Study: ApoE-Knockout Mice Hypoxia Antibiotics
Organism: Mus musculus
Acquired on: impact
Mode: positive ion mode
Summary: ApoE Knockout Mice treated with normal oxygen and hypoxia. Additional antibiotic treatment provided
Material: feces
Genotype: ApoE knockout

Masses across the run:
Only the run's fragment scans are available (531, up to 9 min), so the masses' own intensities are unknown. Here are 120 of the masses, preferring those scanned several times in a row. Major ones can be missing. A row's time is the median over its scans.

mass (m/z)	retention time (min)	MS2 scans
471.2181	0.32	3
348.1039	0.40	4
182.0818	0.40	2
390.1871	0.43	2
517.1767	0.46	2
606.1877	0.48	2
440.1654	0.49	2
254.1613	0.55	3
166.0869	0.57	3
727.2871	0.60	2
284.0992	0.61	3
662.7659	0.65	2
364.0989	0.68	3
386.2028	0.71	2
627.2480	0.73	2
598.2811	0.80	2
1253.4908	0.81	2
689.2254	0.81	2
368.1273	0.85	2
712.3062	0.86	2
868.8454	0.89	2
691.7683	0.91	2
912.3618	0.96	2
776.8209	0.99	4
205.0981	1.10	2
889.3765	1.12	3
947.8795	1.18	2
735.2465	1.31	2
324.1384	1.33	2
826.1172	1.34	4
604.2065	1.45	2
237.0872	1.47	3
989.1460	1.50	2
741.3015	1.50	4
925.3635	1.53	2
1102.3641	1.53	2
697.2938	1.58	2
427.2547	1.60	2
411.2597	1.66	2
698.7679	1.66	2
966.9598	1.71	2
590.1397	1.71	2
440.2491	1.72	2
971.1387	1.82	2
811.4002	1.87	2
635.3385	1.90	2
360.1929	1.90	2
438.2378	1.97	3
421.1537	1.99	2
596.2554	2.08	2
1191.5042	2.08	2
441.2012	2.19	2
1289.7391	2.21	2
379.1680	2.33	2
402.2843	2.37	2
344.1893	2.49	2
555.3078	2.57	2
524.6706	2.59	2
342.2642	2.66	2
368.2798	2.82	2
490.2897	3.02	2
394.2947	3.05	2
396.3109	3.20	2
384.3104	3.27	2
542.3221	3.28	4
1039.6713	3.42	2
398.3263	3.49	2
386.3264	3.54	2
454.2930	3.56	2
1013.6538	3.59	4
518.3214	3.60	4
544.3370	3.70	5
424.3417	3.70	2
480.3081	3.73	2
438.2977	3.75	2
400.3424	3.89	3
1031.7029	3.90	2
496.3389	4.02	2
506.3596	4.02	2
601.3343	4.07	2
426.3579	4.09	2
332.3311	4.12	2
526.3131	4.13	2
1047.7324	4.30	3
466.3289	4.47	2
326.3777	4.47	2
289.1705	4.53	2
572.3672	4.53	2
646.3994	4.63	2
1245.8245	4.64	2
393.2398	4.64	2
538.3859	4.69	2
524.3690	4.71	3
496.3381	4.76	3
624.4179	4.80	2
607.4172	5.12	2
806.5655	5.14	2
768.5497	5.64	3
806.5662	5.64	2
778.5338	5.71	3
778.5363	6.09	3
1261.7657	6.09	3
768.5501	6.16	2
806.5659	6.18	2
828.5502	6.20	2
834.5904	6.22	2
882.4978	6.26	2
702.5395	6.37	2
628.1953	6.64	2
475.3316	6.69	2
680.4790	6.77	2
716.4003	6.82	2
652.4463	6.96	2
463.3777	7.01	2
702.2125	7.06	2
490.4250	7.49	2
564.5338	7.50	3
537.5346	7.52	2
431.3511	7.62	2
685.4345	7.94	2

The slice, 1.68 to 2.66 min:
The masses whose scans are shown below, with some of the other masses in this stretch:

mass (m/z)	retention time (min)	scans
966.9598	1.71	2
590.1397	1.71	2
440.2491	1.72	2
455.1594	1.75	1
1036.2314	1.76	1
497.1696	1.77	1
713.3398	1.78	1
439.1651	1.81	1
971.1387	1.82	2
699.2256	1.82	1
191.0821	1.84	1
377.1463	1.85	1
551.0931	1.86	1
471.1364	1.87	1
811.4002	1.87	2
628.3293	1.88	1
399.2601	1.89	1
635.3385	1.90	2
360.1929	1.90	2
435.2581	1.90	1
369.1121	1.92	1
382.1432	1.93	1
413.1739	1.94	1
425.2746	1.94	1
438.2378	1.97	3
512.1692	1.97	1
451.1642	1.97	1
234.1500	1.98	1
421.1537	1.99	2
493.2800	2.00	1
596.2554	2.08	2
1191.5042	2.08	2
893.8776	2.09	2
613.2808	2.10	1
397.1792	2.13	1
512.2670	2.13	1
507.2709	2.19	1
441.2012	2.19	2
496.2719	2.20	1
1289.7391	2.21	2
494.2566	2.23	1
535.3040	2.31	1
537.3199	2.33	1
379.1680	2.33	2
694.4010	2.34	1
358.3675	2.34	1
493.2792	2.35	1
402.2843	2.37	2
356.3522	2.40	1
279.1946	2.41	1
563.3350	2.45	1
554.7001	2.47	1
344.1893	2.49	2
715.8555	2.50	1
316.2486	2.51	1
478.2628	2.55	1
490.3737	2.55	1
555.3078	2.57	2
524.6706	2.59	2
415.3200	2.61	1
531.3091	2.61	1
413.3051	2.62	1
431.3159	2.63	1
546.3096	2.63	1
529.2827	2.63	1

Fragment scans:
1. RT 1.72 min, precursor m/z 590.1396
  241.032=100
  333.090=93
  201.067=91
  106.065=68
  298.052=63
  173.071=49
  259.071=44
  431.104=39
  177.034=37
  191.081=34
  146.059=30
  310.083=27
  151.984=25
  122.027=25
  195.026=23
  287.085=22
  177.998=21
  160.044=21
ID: C22H32N5O8S3+; most likely C22H31N5O8S3 as [M+H]+. No structure assigned.
Chance of each structure for C22H31N5O8S3 [M+H]+:
0.21 CC1(C)SC(C(NC(=O)C(N)c2ccccc2)C(=O)NC(CSSCC(N)C(=O)O)C(=O)O)NC1C(=O)O (in silico)
0.79 not listed
Peak assignments:
191.081: C10H11N2O2+
173.071: C10H9N2O+
160.044: C6H10NO2S+
146.059: C9H8NO+
122.027: C3H8NO2S+
106.065: C7H8N+

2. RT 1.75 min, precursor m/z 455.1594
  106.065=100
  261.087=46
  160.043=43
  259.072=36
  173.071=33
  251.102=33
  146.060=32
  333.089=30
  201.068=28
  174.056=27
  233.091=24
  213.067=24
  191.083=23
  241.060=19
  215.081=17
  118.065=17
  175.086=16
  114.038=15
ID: C19H27N4O7S+; most likely C19H26N4O7S as [M+H]+. No structure assigned.
Chance of each structure for C19H26N4O7S [M+H]+:
0.15 CC1(C)SC(C(NC(=O)C(N)c2ccccc2)C(=O)NC(CO)C(=O)O)NC1C(=O)O (in silico)
0.85 not listed
Peak assignments:
333.089: C16H17N2O4S+ (C3H10N2O3 lost)
251.102: C12H15N2O4+
233.091: C12H13N2O3+
191.083: C10H11N2O2+
175.086: C10H11N2O+
174.056: C10H8NO2+
173.071: C10H9N2O+
160.043: C6H10NO2S+
146.060: C9H8NO+
118.065: C8H8N+
114.038: C5H8NS+
106.065: C7H8N+

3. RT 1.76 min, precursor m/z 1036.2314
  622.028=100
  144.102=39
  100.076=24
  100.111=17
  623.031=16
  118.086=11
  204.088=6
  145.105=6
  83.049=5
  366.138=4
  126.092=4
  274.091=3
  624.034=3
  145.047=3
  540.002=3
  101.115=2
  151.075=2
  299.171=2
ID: By mass alone: 118.086 C5H12NO2+, 100.111 C6H14N+. Formula: undetermined. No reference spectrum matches.

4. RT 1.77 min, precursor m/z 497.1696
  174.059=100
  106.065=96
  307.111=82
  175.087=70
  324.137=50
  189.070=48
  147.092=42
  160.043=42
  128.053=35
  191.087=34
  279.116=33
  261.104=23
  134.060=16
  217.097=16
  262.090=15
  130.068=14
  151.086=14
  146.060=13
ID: Probably not a sample metabolite as such: calcium adduct ion, CaC17H35N3O9S+.

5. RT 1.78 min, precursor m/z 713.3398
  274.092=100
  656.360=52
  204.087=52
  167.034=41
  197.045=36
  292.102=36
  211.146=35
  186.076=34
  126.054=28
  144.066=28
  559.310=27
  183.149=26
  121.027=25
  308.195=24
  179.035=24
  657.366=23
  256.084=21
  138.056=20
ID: By mass alone: 138.056 C7H8NO2+. Formula: undetermined. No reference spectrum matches.

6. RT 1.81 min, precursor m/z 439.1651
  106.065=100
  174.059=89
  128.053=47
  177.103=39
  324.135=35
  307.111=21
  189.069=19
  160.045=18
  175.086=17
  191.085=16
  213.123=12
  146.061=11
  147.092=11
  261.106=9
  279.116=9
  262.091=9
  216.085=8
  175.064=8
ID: C19H27N4O6S+; most likely C19H26N4O6S as [M+H]+. No structure assigned. Class: Carboxylic acids and derivatives. This scan alone may not settle the call.
Peak assignments:
307.111: C15H19N2O3S+ (C4H8N2O3 lost)
279.116: C14H19N2O2S+ (C5H8N2O4 lost)
262.091: C14H16NO2S+ (C5H11N3O4 lost)
213.123: C10H17N2O3+
177.103: C10H13N2O+
175.086: C10H11N2O+
174.059: C7H12NO2S+
147.092: C9H11N2+
146.061: C9H8NO+
128.053: C6H10NS+
106.065: C7H8N+

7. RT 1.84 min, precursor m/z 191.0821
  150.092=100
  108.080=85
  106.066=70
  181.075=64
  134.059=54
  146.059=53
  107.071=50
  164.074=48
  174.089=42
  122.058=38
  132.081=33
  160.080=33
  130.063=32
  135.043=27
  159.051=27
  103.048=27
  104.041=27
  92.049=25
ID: By mass alone: 132.081 C9H10N+, 92.049 C6H6N+. Formula: undetermined. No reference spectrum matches.

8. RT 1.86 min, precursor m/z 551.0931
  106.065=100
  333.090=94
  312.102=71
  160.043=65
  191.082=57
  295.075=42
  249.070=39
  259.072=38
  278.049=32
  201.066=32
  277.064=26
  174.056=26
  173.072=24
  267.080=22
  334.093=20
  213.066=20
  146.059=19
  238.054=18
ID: By mass alone: 106.065 C7H8N+. Formula: undetermined. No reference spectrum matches.

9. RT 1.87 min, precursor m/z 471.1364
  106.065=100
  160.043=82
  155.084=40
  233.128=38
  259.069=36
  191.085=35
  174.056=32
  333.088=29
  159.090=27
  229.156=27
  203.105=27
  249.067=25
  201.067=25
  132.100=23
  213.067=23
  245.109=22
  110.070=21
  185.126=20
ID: Formula: undetermined. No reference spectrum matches.

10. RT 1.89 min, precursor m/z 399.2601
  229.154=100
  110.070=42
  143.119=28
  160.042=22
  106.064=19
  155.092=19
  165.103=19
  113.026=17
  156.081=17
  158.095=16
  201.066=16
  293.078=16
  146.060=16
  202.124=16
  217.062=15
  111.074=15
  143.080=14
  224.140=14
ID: C19H35N4O5+; most likely C19H34N4O5 as [M+H]+. No structure assigned. This scan alone may not settle the call.
Chance of each structure for C19H34N4O5 [M+H]+:
0.18 CCC(C)C(NC(=O)C1CCCN1C(=O)C(NC(=O)C(C)N)C(C)C)C(=O)O
0.03 CCC(C)C(NC(=O)C1CCCN1C(=O)C(NC(=O)CN)C(C)CC)C(=O)O (in silico)
0.03 CCC(C)C(NC(=O)C1CCCN1C(=O)C(CC(C)C)NC(=O)CN)C(=O)O (in silico)
0.76 not listed
Peak assignments:
229.154: C11H21N2O3+ (C8H14N2O2 lost)
224.140: C11H18N3O2+ (C8H17NO3 lost)
202.124: C13H16NO+
201.066: C11H9N2O2+
165.103: C9H13N2O+
158.095: C11H12N+
156.081: C11H10N+
155.092: C6H11N4O+
146.060: C9H8NO+
143.119: C7H15N2O+
143.080: C6H11N2O2+
110.070: C5H8N3+
106.064: C7H8N+

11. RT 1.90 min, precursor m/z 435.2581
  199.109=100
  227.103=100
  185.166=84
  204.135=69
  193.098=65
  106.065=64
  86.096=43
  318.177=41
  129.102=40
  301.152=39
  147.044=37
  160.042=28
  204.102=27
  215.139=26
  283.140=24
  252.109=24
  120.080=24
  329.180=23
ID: Best ion formula, uncertain: C22H35N4O5+. This scan alone may not settle the call.
Peak assignments:
329.180: C14H25N4O5+ (C8H10 lost)
283.140: C12H19N4O4+ (C10H16O lost)
227.103: C10H15N2O4+
215.139: C10H19N2O3+
204.102: C12H14NO2+
199.109: C9H15N2O3+
193.098: C10H13N2O2+
185.166: C10H21N2O+
147.044: C9H7O2+
129.102: C6H13N2O+
120.080: C8H10N+
106.065: C7H8N+
86.096: C5H12N+

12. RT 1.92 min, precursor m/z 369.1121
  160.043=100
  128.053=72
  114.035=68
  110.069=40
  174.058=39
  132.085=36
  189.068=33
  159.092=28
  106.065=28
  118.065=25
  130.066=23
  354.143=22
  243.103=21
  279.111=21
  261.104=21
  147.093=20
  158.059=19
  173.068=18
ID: Tentatively CC1(C)SC(C(NC(=O)C(O)c2ccccc2)C(=O)O)NC1C(=O)O (C16H20N2O6S, [M+H]+).
Chance of each structure for C16H20N2O6S [M+H]+:
0.59 CC1(C)SC(C(NC(=O)C(O)c2ccccc2)C(=O)O)NC1C(=O)O
0.03 Penicilloic V Acid, CC1(C)SC(C(NC(=O)COc2ccccc2)C(=O)O)NC1C(=O)O
0.38 not listed
Peak assignments:
261.104: C14H17N2OS+ (C2H4O5 lost)
174.058: C7H12NO2S+ (C9H9NO4 lost)
160.043: C6H10NO2S+
159.092: C10H11N2+
158.059: C10H8NO+
147.093: C9H11N2+
132.085: C6H14NS+
130.066: C9H8N+
128.053: C6H10NS+
118.065: C8H8N+
106.065: C7H8N+

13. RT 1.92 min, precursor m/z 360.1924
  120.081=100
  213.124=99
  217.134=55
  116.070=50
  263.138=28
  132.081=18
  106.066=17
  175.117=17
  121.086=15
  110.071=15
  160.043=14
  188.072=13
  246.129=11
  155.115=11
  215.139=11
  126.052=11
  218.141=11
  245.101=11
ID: [M+H]+ of C19H25N3O4; a weak lead is Phe-Pro-Pro, NC(Cc1ccccc1)C(=O)N1CCCC1C(=O)N1CCCC1C(=O)O or something close to it.
Chance of each structure for C19H25N3O4 [M+H]+:
0.40 Phe-Pro-Pro, NC(Cc1ccccc1)C(=O)N1CCCC1C(=O)N1CCCC1C(=O)O
0.19 Pro-Phe-Pro, O=C(NC(Cc1ccccc1)C(=O)N1CCCC1C(=O)O)C1CCCN1
0.41 not listed
Peak assignments:
263.138: C14H19N2O3+ (C5H7NO lost)
246.129: C18H16N+
217.134: C13H17N2O+ (C6H9NO3 lost)
215.139: C10H19N2O3+ (C9H7NO lost)
213.124: C10H17N2O3+ (C9H9NO lost)
132.081: C9H10N+
120.081: C8H10N+
116.070: C5H10NO2+
110.071: C5H8N3+
106.066: C7H8N+

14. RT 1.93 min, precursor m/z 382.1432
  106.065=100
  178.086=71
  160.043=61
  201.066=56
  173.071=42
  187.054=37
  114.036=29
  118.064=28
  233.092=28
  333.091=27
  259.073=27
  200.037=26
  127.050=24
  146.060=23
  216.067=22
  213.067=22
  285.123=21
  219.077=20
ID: C17H24N3O5S+; most likely C17H23N3O5S as [M+H]+. No structure assigned. Class: Carboxylic acids and derivatives.
Chance of each structure for C17H23N3O5S [M+H]+:
0.14 COC(=O)C(NC(=O)C(N)c1ccccc1)C1NC(C(=O)O)C(C)(C)S1 (in silico)
0.86 not listed
Peak assignments:
333.091: C16H17N2O4S+
285.123: C16H17N2O3+
259.073: C10H15N2O4S+ (C7H9NO lost)
233.092: C12H13N2O3+ (C5H11NO2S lost)
219.077: C11H11N2O3+ (C6H13NO2S lost)
201.066: C11H9N2O2+ (C6H15NO3S lost)
200.037: C8H10NO3S+ (C9H14N2O2 lost)
178.086: C10H12NO2+
173.071: C10H9N2O+
160.043: C6H10NO2S+
146.060: C9H8NO+
127.050: C5H7N2O2+
118.064: C8H8N+
114.036: C5H8NS+
106.065: C7H8N+

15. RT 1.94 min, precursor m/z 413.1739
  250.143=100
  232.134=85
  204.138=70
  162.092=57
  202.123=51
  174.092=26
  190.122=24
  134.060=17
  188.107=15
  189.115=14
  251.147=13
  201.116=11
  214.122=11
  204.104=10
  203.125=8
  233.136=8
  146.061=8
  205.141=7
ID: Best ion formula, uncertain: C19H29N2O6S+. This scan alone may not settle the call.
Peak assignments:
250.143: C14H20NO3+ (C5H9NO3S lost)
232.134: C14H18NO2+ (C5H11NO4S lost)
214.122: C14H16NO+ (C5H13NO5S lost)
204.138: C13H18NO+
204.104: C9H18NO2S+
202.123: C13H16NO+
190.122: C12H16NO+
188.107: C12H14NO+
174.092: C11H12NO+
162.092: C10H12NO+
146.061: C9H8NO+
134.060: C8H8NO+

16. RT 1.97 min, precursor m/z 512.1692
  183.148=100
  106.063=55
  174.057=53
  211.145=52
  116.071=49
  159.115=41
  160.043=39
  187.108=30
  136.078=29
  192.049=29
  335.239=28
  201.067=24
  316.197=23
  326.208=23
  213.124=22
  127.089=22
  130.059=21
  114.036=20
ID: By mass alone: 116.071 C5H10NO2+. Formula: undetermined. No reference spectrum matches.

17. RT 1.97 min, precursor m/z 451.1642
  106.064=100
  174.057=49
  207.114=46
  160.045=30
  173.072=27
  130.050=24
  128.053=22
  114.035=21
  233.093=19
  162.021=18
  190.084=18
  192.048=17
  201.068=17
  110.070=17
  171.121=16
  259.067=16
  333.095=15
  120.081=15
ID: C20H27N4O6S+; most likely C20H26N4O6S as [M+H]+. No structure assigned. Class: Peptidomimetics. This scan alone may not settle the call.
Chance of each structure for C20H26N4O6S [M+H]+:
0.48 CC(O)C(N)C(=O)NC(C(=O)NC1C(=O)N2C1SC(C)(C)C2C(=O)O)c1ccccc1
0.52 not listed
Peak assignments:
173.072: C10H9N2O+
171.121: C10H19S+
130.050: C5H8NO3+
128.053: C6H10NS+
120.081: C8H10N+
110.070: C5H8N3+
106.064: C7H8N+

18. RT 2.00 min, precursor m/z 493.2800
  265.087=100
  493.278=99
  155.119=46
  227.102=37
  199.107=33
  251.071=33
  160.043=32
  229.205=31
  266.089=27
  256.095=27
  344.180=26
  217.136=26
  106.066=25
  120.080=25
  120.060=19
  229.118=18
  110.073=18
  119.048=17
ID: C28H37N4O4+; most likely C28H36N4O4 as [M+H]+. No structure assigned. This scan alone may not settle the call.
Chance of each structure for C28H36N4O4 [M+H]+:
0.22 O=C1C2c3cc(ccc3OC2c2ccc(O)cc2)C2CC(O)=NCCCN1CCCCNCCCN2
0.12 O=C1CC2NCCCNCCCCN(CCCN1)C(=O)C=Cc1ccc(O)c(c1)Oc1ccc2cc1
0.12 O=C1CC2NCCCNCCCCN(CCCN1)C(=O)C1c3c(cccc32)OC1c1ccc(O)cc1
0.54 not listed
Peak assignments:
493.278: C28H37N4O4+ (precursor)
265.087: C17H13O3+
251.071: C16H11O3+
229.118: C10H17N2O4+
227.102: C10H15N2O4+
199.107: C9H15N2O3+
155.119: C8H15N2O+
120.080: C8H10N+
119.048: C8H7O+
106.066: C7H8N+

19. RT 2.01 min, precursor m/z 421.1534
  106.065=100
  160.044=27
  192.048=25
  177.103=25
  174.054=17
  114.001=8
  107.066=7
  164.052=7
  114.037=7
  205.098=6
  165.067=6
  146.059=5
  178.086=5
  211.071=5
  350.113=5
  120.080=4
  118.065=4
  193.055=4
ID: [M+H]+ of C19H24N4O5S; a weak lead is CC(N)C(=O)NC(C(=O)NC1C(=O)N2C1SC(C)(C)C2C(=O)O)c1ccccc1 or something close to it. Class: Peptidomimetics.
Peak assignments:
211.071: C9H11N2O4+
205.098: C11H13N2O2+
192.048: C10H10NOS+
178.086: C10H12NO2+
177.103: C10H13N2O+
174.054: C10H8NO2+
165.067: C8H9N2O2+
164.052: C9H10NS+
146.059: C9H8NO+
120.080: C8H10N+
118.065: C8H8N+
114.037: C5H8NS+
114.001: C4H4NOS+
106.065: C7H8N+

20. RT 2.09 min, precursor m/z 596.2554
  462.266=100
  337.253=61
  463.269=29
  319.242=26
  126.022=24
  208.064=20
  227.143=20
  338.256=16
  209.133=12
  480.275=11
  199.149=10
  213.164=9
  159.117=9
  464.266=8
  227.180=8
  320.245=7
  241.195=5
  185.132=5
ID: [M+H]+ of C26H45NO10S2; a weak lead is 3-Sulfocholyltaurine, CC(CCC(=O)NCCS(=O)(=O)O)C1CCC2C3C(O)CC4CC(OS(=O)(=O)O)CCC4(C)C3CC(O)C12C or something close to it. Class: Steroids and steroid derivatives.
Chance of each structure for C26H45NO10S2 [M+H]+:
0.40 3-Sulfocholyltaurine, CC(CCC(=O)NCCS(=O)(=O)O)C1CCC2C3C(O)CC4CC(OS(=O)(=O)O)CCC4(C)C3CC(O)C12C
0.13 CC(CCC(=O)NCCS(=O)(=O)O)C1CCC2C3C(OS(=O)(=O)O)CC4CC(O)CCC4(C)C3CC(O)C12C
0.06 CC(CCC(=O)NCCS(=O)(=O)O)C1CCC2C3C(OS(=O)(=O)O)C(O)C4CC(O)CCC4(C)C3CCC12C
0.41 not listed
Peak assignments:
319.242: C24H31+
241.195: C18H25+
227.180: C17H23+
227.143: C16H19O+
213.164: C16H21+
209.133: C16H17+
208.064: C7H14NO4S+
199.149: C15H19+
185.132: C14H17+
159.117: C12H15+
126.022: C2H8NO3S+

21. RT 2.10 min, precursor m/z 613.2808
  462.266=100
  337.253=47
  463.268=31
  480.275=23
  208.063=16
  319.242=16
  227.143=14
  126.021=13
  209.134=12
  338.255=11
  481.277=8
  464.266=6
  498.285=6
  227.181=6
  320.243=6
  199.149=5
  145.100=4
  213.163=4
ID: Appears at about the same time as scan 20, and the two masses fit one molecule, C26H45NO10S2, as [M+H]+ there and [M+NH4]+ here. [M+NH4]+ of C26H45NO10S2; a weak lead is 3-Sulfocholyltaurine, CC(CCC(=O)NCCS(=O)(=O)O)C1CCC2C3C(O)CC4CC(OS(=O)(=O)O)CCC4(C)C3CC(O)C12C or something close to it. Class: Steroids and steroid derivatives.
Chance of each structure for C26H45NO10S2 [M+NH4]+:
0.28 3-Sulfocholyltaurine, CC(CCC(=O)NCCS(=O)(=O)O)C1CCC2C3C(O)CC4CC(OS(=O)(=O)O)CCC4(C)C3CC(O)C12C
0.14 CC(CCC(=O)NCCS(=O)(=O)O)C1CCC2C3C(OS(=O)(=O)O)CC4CC(O)CCC4(C)C3CC(O)C12C
0.03 CC(CCC(=O)NCCS(=O)(=O)O)C1CCC2C3C(O)CC4CC(O)CCC4(C)C3CC(OS(=O)(=O)O)C12C (in silico)
0.55 not listed
Peak assignments:
227.181: C14H27S+
227.143: C16H19O+
213.163: C16H21+
208.063: C7H14NO4S+
199.149: C15H19+
145.100: C11H13+
126.021: C2H8NO3S+

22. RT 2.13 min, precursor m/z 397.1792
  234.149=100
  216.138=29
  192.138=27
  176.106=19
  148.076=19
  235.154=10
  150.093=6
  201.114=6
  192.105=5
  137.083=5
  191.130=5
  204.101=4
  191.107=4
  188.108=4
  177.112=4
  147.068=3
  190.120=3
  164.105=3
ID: Best ion formula, uncertain: C19H29N2O5S+.
Peak assignments:
234.149: C14H20NO2+ (C5H9NO3S lost)
216.138: C14H18NO+ (C5H11NO4S lost)
204.101: C12H14NO2+ (C7H15NO3S lost)
192.138: C12H18NO+
192.105: C8H18NO2S+
191.107: C12H15O2+
176.106: C11H14NO+
150.093: C6H16NOS+
148.076: C9H10NO+

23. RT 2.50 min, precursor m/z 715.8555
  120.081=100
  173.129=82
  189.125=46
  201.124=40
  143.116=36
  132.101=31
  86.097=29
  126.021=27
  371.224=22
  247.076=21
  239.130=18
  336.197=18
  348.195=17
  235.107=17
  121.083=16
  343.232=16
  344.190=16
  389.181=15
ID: By mass alone: 120.081 C8H10N+, 86.097 C5H12N+. Formula: undetermined. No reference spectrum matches.

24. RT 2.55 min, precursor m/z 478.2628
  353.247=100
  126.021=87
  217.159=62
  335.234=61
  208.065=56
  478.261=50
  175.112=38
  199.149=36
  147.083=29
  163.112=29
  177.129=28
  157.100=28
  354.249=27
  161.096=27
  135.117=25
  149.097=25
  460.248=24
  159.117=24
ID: C26H40NO5S+; most likely C26H39NO5S as [M+H]+. No structure assigned.
Chance of each structure:
0.17 CC(CCC(=O)NCCS(=O)(=O)O)C1CCC2C3C=CC4=CC(=O)CCC4(C)C3CCC12C as [M+H]+ (in silico)
0.06 CC(CCC(=O)NCCS(=O)(=O)O)C1CCC2C3C(O)CC4=CC(=O)CCC4(C)C3CCC12C as [M+H-H2O]+
0.77 not listed
Peak assignments:
478.261: C26H40NO5S+ (precursor)
460.248: C26H38NO4S+ (H2O lost)
353.247: C24H33O2+ (C2H7NO3S lost)
335.234: C24H31O+
217.159: C15H21O+
208.065: C7H14NO4S+
199.149: C15H19+
177.129: C12H17O+
175.112: C12H15O+
163.112: C11H15O+
161.096: C11H13O+
159.117: C12H15+
157.100: C12H13+
149.097: C10H13O+
147.083: C7H15OS+
135.117: C10H15+
126.021: C2H8NO3S+

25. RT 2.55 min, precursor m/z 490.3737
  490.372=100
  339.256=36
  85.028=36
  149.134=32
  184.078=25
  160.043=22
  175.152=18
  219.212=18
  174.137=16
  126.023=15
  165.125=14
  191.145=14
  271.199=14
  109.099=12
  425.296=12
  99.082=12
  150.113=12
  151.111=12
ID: Best ion formula, uncertain: C26H52NO7+. This scan alone may not settle the call.

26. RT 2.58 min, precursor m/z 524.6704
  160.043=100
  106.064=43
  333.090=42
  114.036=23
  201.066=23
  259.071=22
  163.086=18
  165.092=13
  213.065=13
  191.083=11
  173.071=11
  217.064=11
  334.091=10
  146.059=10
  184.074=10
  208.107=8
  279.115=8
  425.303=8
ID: Formula: undetermined. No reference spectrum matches.

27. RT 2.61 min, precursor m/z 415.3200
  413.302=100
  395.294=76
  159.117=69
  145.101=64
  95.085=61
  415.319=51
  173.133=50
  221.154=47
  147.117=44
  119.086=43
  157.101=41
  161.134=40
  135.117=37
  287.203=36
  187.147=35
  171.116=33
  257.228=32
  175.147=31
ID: The ion is C27H43O3+. Class: Steroids and steroid derivatives.
Chance of each structure for C27H42O3 [M+H]+:
0.10 delta7-Dafachronic acid, CC(CCCC(C)C1CCC2C3=CCC4CC(=O)CCC4(C)C3CCC21C)C(=O)O
0.90 not listed
Peak assignments:
415.319: C27H43O3+ (precursor)
257.228: C19H29+ (C8H14O3 lost)
221.154: C14H21O2+ (C13H22O lost)
187.147: C14H19+
175.147: C13H19+
173.133: C13H17+
171.116: C13H15+
161.134: C12H17+
159.117: C12H15+
157.101: C12H13+
147.117: C11H15+
145.101: C11H13+
135.117: C10H15+
119.086: C9H11+
95.085: C7H11+

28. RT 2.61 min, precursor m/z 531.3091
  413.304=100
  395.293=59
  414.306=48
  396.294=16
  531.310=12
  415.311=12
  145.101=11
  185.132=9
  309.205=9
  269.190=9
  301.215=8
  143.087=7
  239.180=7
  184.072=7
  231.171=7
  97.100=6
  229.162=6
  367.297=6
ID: The ion is C27H48O8P+. This scan alone may not settle the call.

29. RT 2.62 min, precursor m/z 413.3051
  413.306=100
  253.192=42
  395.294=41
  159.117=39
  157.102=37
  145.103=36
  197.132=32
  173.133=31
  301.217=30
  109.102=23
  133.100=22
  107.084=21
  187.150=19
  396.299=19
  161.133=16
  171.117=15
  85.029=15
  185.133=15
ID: The ion is C27H41O3+. This scan alone may not settle the call.
Chance of each structure for C27H40O3 [M+H]+:
0.24 Calcipotriol, C=C1C(=CC=C2CCCC3(C)C2CCC3C(C)C=CC(O)C2CC2)CC(O)CC1O
0.76 not listed
Peak assignments:
413.306: C27H41O3+ (precursor)
395.294: C27H39O2+ (H2O lost)
301.217: C20H29O2+ (C7H12O lost)
197.132: C15H17+
185.133: C14H17+
173.133: C13H17+
171.117: C13H15+
161.133: C12H17+
159.117: C12H15+
157.102: C12H13+
133.100: C10H13+
109.102: C8H13+
85.029: C4H5O2+

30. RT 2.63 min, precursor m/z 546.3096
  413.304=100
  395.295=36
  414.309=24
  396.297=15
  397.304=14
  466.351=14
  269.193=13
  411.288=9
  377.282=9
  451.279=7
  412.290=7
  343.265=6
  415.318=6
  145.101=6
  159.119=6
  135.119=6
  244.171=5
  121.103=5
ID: Best ion formula, uncertain: C27H48NO8S+.

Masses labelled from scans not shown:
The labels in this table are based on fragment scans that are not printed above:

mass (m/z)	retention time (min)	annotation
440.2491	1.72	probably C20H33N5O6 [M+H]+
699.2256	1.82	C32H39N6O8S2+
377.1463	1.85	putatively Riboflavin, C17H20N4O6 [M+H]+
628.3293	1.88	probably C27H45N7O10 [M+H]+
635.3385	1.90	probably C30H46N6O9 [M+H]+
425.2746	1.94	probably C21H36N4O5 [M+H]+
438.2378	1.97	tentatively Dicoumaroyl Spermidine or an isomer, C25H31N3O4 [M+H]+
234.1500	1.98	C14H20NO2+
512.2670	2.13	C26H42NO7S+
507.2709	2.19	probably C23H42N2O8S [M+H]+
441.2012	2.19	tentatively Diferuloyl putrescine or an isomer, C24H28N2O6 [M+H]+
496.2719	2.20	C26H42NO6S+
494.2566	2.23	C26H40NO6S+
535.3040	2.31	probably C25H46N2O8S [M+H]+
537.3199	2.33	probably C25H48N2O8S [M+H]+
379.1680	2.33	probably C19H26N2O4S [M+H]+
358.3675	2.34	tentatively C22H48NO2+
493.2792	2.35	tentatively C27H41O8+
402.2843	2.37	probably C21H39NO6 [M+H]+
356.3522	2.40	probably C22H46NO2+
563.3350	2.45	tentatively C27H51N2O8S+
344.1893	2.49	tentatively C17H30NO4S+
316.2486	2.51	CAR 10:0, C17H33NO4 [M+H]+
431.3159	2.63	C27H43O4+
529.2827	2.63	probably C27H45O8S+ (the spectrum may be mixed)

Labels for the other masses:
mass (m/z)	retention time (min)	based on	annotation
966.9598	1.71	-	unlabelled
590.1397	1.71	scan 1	probably C22H31N5O8S3 [M+H]+
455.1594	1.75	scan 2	probably C19H26N4O7S [M+H]+
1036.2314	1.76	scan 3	unlabelled
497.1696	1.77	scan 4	probably a calcium adduct ion
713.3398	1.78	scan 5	unlabelled
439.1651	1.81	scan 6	probably C19H26N4O6S [M+H]+
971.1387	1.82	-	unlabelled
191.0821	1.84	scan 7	unlabelled
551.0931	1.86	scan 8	unlabelled
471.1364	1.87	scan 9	unlabelled
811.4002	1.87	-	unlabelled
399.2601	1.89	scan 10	probably C19H34N4O5 [M+H]+
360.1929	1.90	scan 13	tentatively Phe-Pro-Pro or an isomer, C19H25N3O4 [M+H]+
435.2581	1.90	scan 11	tentatively C22H35N4O5+
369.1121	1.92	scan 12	tentatively CC1(C)SC(C(NC(=O)C(O)c2ccccc2)C(=O)O)NC1C(=O)O, C16H20N2O6S [M+H]+
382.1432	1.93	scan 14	probably C17H23N3O5S [M+H]+
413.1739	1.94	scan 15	tentatively C19H29N2O6S+
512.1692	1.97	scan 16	unlabelled
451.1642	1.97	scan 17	probably C20H26N4O6S [M+H]+
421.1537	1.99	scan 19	tentatively CC(N)C(=O)NC(C(=O)NC1C(=O)N2C1SC(C)(C)C2C(=O)O)c1ccccc1 or an isomer, C19H24N4O5S [M+H]+
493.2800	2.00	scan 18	probably C28H36N4O4 [M+H]+
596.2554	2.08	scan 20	tentatively 3-Sulfocholyltaurine or an isomer, C26H45NO10S2 [M+H]+
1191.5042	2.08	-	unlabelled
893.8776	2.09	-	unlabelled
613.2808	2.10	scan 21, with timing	probably [M+NH4]+ of the molecule that gives 596.2554 (tentatively 3-Sulfocholyltaurine or an isomer)
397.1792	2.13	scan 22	tentatively C19H29N2O5S+
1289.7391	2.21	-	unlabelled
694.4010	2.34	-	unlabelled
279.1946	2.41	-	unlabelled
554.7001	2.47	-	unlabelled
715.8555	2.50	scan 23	unlabelled
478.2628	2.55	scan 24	probably C26H39NO5S [M+H]+
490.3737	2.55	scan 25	tentatively C26H52NO7+
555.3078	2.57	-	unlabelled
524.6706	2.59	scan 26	unlabelled
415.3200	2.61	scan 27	C27H43O3+
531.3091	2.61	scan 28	probably C27H48O8P+
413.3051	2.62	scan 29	probably C27H41O3+
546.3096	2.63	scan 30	tentatively C27H48NO8S+

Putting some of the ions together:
- At 2.08 min, 2 masses probably come from one molecule, tentatively 3-Sulfocholyltaurine or an isomer (C26H45NO10S2): 596.2554 [M+H]+ and 613.2808 [M+NH4]+.